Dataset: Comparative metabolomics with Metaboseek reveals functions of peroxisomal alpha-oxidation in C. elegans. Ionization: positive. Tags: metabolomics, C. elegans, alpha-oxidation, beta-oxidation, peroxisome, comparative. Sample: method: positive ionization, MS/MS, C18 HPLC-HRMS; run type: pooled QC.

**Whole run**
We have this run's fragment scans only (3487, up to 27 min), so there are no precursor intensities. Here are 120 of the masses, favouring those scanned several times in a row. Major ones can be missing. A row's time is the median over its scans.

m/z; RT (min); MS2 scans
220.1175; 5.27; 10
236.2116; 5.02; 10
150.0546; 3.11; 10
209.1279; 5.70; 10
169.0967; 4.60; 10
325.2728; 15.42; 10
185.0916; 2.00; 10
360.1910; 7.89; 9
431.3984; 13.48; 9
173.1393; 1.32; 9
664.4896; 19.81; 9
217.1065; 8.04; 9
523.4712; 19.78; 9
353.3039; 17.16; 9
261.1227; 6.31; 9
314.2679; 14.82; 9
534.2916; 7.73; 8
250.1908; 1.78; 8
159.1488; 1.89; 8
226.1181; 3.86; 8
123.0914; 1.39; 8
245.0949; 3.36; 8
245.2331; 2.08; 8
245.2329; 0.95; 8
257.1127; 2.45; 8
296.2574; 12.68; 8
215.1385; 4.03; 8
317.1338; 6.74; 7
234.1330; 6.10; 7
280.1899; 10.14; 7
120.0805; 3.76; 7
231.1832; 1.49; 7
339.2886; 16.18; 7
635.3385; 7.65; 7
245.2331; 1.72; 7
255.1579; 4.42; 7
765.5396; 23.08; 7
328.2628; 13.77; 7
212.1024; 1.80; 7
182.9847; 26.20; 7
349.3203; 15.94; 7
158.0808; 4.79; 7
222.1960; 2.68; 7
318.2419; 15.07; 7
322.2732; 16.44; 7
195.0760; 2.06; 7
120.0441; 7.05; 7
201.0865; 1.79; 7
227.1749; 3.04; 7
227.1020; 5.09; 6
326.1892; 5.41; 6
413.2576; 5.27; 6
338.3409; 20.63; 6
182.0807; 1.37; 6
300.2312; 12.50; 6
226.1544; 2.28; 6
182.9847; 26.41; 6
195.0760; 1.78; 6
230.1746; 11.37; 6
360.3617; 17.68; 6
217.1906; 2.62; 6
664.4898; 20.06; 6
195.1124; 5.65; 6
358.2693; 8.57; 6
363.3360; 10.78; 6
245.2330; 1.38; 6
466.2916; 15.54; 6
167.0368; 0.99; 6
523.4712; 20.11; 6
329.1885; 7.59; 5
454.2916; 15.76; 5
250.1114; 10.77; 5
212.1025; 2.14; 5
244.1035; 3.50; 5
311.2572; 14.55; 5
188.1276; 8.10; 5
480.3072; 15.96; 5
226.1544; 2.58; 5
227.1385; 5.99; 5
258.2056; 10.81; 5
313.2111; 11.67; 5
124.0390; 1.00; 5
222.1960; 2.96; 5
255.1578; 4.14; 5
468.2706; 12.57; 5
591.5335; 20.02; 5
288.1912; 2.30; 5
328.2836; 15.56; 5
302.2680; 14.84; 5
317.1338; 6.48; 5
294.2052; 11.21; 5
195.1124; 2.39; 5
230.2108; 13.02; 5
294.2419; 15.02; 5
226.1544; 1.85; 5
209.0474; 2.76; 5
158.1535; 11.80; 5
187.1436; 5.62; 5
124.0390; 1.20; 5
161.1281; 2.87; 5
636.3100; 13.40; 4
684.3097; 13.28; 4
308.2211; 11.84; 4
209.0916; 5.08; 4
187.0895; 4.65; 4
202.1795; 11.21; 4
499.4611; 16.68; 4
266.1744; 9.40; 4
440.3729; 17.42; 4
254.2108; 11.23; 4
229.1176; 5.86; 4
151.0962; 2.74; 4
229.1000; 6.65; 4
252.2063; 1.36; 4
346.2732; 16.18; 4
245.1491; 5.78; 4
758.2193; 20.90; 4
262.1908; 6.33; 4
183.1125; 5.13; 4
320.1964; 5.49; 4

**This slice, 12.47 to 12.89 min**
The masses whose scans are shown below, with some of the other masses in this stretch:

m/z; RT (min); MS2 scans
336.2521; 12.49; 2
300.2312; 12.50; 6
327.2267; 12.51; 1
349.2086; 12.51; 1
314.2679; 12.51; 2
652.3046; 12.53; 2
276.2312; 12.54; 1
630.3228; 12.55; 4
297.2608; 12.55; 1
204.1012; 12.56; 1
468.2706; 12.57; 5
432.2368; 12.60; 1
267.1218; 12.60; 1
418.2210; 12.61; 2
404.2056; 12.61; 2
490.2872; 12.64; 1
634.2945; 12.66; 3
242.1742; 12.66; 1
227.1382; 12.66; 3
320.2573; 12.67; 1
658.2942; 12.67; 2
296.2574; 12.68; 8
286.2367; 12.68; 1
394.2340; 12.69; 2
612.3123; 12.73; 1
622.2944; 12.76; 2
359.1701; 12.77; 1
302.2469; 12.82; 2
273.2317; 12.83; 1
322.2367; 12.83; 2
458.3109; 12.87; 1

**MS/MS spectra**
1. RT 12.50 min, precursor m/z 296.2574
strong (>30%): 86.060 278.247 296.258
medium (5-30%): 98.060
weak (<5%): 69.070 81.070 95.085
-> The ion is C18H34NO2+.
Annotated peaks:
296.258: C18H34NO2+ (precursor)
278.247: C18H32NO+
98.060: C5H8NO+
95.085: C7H11+
86.060: C4H8NO+
81.070: C6H9+
69.070: C5H9+

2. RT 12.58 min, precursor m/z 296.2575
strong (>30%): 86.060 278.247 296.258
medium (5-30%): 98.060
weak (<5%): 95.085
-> The ion is C18H34NO2+.
Annotated peaks:
296.258: C18H34NO2+ (precursor)
278.247: C18H32NO+
98.060: C5H8NO+
95.085: C7H11+
86.060: C4H8NO+

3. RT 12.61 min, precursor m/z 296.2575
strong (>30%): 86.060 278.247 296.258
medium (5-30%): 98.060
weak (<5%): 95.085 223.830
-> The ion is C18H34NO2+.
Annotated peaks:
296.258: C18H34NO2+ (precursor)
278.247: C18H32NO+
98.060: C5H8NO+
95.085: C7H11+
86.060: C4H8NO+

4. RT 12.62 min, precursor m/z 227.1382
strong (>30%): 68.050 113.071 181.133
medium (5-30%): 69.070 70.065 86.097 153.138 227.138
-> Ion C11H19N2O3+, likely [M+H]+ of C11H18N2O3; structure open. Class: Carboxylic acids and derivatives.
Annotated peaks:
227.138: C11H19N2O3+ (precursor)
181.133: C10H17N2O+
153.138: C9H17N2+
113.071: C5H9N2O+
86.097: C5H12N+
70.065: C4H8N+
69.070: C5H9+
68.050: C4H6N+

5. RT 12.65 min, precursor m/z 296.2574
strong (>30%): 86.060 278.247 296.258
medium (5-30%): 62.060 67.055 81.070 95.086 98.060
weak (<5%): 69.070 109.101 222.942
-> [M+H]+ of NAE 16:2, C18H33NO2 (rule-based lipid annotation).
Annotated peaks:
296.258: C18H34NO2+ (precursor)
278.247: C18H32NO+
109.101: C8H13+
98.060: C5H8NO+
95.086: C7H11+
86.060: C4H8NO+
81.070: C6H9+
69.070: C5H9+
67.055: C5H7+
62.060: C2H8NO+

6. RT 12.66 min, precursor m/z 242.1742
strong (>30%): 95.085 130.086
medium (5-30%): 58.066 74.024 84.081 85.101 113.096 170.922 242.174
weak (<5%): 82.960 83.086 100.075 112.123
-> Ion C13H24NO3+, likely [M+H]+ of C13H23NO3; structure open. Class: Carboxylic acids and derivatives.
Annotated peaks:
242.174: C13H24NO3+ (precursor)
130.086: C6H12NO2+
113.096: C7H13O+
100.075: C5H10NO+
95.085: C7H11+
85.101: C6H13+
84.081: C5H10N+
83.086: C6H11+
74.024: C2H4NO2+
58.066: C3H8N+

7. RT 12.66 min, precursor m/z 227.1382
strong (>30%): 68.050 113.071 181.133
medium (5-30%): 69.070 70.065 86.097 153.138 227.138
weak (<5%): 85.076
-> Ion C11H19N2O3+, likely [M+H]+ of C11H18N2O3; structure open. Class: Carboxylic acids and derivatives.
Annotated peaks:
227.138: C11H19N2O3+ (precursor)
181.133: C10H17N2O+
153.138: C9H17N2+
113.071: C5H9N2O+
86.097: C5H12N+
85.076: C4H9N2+
70.065: C4H8N+
69.070: C5H9+
68.050: C4H6N+

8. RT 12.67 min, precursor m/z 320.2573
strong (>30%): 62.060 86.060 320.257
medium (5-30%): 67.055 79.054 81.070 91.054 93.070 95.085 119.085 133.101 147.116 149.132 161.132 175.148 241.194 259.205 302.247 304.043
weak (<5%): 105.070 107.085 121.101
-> Level 3: NAE 18:4 | C20H33NO2 | [M+H]+.
Annotated peaks:
320.257: C20H34NO2+ (precursor)
302.247: C20H32NO+
259.205: C18H27O+
241.194: C18H25+
175.148: C13H19+
161.132: C12H17+
149.132: C11H17+
147.116: C11H15+
133.101: C10H13+
121.101: C9H13+
119.085: C9H11+
107.085: C8H11+
105.070: C8H9+
95.085: C7H11+
93.070: C7H9+
91.054: C7H7+
86.060: C4H8NO+
81.070: C6H9+
79.054: C6H7+
67.055: C5H7+
62.060: C2H8NO+

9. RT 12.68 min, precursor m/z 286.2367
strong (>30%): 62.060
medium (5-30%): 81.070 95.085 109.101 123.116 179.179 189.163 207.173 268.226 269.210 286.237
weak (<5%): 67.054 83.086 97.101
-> Ion C16H32NO3+, likely [M+H]+ of C16H31NO3; structure open. Class: Organonitrogen compounds.
Annotated peaks:
286.237: C16H32NO3+ (precursor)
269.210: C16H29O3+
268.226: C16H30NO2+
207.173: C14H23O+
189.163: C14H21+
179.179: C13H23+
123.116: C9H15+
109.101: C8H13+
97.101: C7H13+
95.085: C7H11+
83.086: C6H11+
81.070: C6H9+
67.054: C5H7+
62.060: C2H8NO+

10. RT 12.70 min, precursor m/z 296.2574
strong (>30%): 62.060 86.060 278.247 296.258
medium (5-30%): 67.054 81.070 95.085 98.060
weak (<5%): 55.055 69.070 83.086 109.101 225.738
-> Fragments are those of a N-acylethanolamine. Mass fits NAE 16:2, C18H33NO2, as [M+H]+. The chain is known only by its carbons and double bonds.
Annotated peaks:
296.258: C18H34NO2+ (precursor)
278.247: C18H32NO+
109.101: C8H13+
98.060: C5H8NO+
95.085: C7H11+
86.060: C4H8NO+
83.086: C6H11+
81.070: C6H9+
69.070: C5H9+
67.054: C5H7+
62.060: C2H8NO+
55.055: C4H7+

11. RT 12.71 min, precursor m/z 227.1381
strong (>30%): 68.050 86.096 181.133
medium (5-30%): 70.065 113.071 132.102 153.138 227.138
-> Ion C11H19N2O3+, likely [M+H]+ of C11H18N2O3; structure open. Class: Carboxylic acids and derivatives.
Annotated peaks:
227.138: C11H19N2O3+ (precursor)
181.133: C10H17N2O+
153.138: C9H17N2+
132.102: C6H14NO2+
113.071: C5H9N2O+
86.096: C5H12N+
70.065: C4H8N+
68.050: C4H6N+
Possible structures for C11H18N2O3 [M+H]+ (probability):
cyclo(L-Leu-L-4-Hyp), CC(C)CC1NC(=O)C2CC(O)CN2C1=O, p=12%
CC(C)CC1NC(=O)C2C(O)CCN2C1=O, p=10%
CCC(C)C1NC(=O)C2C(O)CCN2C1=O, p=7%
CCC(C)C1NC(=O)C2CCC(O)N2C1=O, p=4%
Staphyloamide A, CCC(C)C1NC(=O)C2(O)CCCN2C1=O, p=4%
other, p=63%

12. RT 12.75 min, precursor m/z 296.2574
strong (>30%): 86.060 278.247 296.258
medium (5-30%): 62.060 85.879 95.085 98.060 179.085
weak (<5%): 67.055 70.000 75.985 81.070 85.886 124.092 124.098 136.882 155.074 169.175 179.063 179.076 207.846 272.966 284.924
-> The ion is C18H34NO2+.
Annotated peaks:
296.258: C18H34NO2+ (precursor)
278.247: C18H32NO+
98.060: C5H8NO+
95.085: C7H11+
86.060: C4H8NO+
81.070: C6H9+
67.055: C5H7+
62.060: C2H8NO+

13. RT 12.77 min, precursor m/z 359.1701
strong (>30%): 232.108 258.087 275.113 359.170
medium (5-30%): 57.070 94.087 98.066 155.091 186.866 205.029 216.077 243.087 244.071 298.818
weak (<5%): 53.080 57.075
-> Formula candidates: C18H23N4O4+, score 0.39.

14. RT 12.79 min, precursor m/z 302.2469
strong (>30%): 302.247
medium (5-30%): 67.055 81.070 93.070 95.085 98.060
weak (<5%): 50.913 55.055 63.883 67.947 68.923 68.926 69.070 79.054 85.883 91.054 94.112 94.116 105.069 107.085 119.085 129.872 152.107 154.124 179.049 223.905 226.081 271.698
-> The ion is C20H32NO+.
Annotated peaks:
302.247: C20H32NO+ (precursor)
152.107: C9H14NO+
119.085: C9H11+
107.085: C8H11+
105.069: C8H9+
98.060: C5H8NO+
95.085: C7H11+
93.070: C7H9+
91.054: C7H7+
81.070: C6H9+
79.054: C6H7+
69.070: C5H9+
67.055: C5H7+
55.055: C4H7+

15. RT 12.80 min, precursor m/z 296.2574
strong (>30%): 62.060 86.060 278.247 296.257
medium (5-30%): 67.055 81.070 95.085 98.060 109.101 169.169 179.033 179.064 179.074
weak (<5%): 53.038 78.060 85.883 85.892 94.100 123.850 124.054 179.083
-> NAE 16:2, C18H33NO2, [M+H]+; N-acylethanolamine by its class-specific fragments. Double-bond position and branching are not determined.
Annotated peaks:
296.257: C18H34NO2+ (precursor)
278.247: C18H32NO+
109.101: C8H13+
98.060: C5H8NO+
95.085: C7H11+
86.060: C4H8NO+
81.070: C6H9+
67.055: C5H7+
62.060: C2H8NO+
53.038: C4H5+

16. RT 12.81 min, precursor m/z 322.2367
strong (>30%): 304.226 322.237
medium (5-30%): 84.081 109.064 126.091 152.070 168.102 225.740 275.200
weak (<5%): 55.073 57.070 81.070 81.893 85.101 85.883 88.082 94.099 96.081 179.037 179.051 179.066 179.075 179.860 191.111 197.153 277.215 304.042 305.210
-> The ion is C19H32NO3+.
Annotated peaks:
322.237: C19H32NO3+ (precursor)
305.210: C19H29O3+
304.226: C19H30NO2+
277.215: C18H29O2+
275.200: C18H27O2+
197.153: C12H21O2+
168.102: C9H14NO2+
152.070: C8H10NO2+
126.091: C7H12NO+
109.064: C7H9O+
96.081: C6H10N+
85.101: C6H13+
84.081: C5H10N+
81.070: C6H9+
57.070: C4H9+

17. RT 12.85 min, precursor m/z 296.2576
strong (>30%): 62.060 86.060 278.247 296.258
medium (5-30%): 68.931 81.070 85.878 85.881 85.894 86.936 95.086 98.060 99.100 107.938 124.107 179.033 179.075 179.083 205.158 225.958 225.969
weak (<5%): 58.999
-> N-acylethanolamine; NAE 16:2; C18H33NO2; [M+H]+. Double-bond position and branching are not determined.
Annotated peaks:
296.258: C18H34NO2+ (precursor)
278.247: C18H32NO+
98.060: C5H8NO+
95.086: C7H11+
86.060: C4H8NO+
81.070: C6H9+
62.060: C2H8NO+

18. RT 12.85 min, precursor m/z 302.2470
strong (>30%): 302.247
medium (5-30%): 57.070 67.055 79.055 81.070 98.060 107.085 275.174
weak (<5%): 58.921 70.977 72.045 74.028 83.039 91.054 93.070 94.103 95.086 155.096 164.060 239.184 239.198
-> The ion is C20H32NO+.
Annotated peaks:
302.247: C20H32NO+ (precursor)
107.085: C8H11+
98.060: C5H8NO+
95.086: C7H11+
93.070: C7H9+
91.054: C7H7+
81.070: C6H9+
79.055: C6H7+
72.045: C3H6NO+
67.055: C5H7+
57.070: C4H9+
Possible structures for C20H31NO [M+H]+ (probability):
CON=C1CCC2(C)C(CCC3C4CC=CC4(C)CCC32)C1, p=16%
other, p=84%

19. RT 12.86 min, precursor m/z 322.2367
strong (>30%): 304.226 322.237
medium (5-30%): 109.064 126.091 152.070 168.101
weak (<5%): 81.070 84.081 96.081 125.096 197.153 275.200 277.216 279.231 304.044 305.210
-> Ion C19H32NO3+, likely [M+H]+ of C19H31NO3; structure open.
Annotated peaks:
322.237: C19H32NO3+ (precursor)
305.210: C19H29O3+
304.226: C19H30NO2+
279.231: C18H31O2+
277.216: C18H29O2+
275.200: C18H27O2+
197.153: C12H21O2+
168.101: C9H14NO2+
152.070: C8H10NO2+
126.091: C7H12NO+
125.096: C8H13O+
109.064: C7H9O+
96.081: C6H10N+
84.081: C5H10N+
81.070: C6H9+

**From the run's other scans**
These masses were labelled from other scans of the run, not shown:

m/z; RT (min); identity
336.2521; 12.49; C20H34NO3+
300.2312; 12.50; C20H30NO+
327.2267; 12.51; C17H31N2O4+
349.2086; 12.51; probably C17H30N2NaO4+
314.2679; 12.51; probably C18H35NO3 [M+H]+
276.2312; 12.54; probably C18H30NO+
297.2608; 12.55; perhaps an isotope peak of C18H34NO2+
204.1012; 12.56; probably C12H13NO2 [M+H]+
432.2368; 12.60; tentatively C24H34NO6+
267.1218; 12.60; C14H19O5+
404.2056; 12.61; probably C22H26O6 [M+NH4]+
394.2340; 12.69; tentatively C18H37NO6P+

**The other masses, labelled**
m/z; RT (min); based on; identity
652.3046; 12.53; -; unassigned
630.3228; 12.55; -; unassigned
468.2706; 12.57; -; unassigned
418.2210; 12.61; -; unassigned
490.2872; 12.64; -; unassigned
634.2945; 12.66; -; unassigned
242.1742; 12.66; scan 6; probably C13H23NO3 [M+H]+
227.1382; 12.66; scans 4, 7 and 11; probably C11H18N2O3 [M+H]+
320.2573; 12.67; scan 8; NAE 18:4, C20H33NO2 [M+H]+
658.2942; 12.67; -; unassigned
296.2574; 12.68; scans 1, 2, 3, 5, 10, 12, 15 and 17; NAE 16:2, C18H33NO2 [M+H]+
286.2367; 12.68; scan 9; probably C16H31NO3 [M+H]+
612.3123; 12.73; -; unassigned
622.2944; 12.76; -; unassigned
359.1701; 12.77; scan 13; unassigned
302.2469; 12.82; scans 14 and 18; C20H32NO+
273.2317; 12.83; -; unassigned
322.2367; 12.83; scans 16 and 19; probably C19H31NO3 [M+H]+
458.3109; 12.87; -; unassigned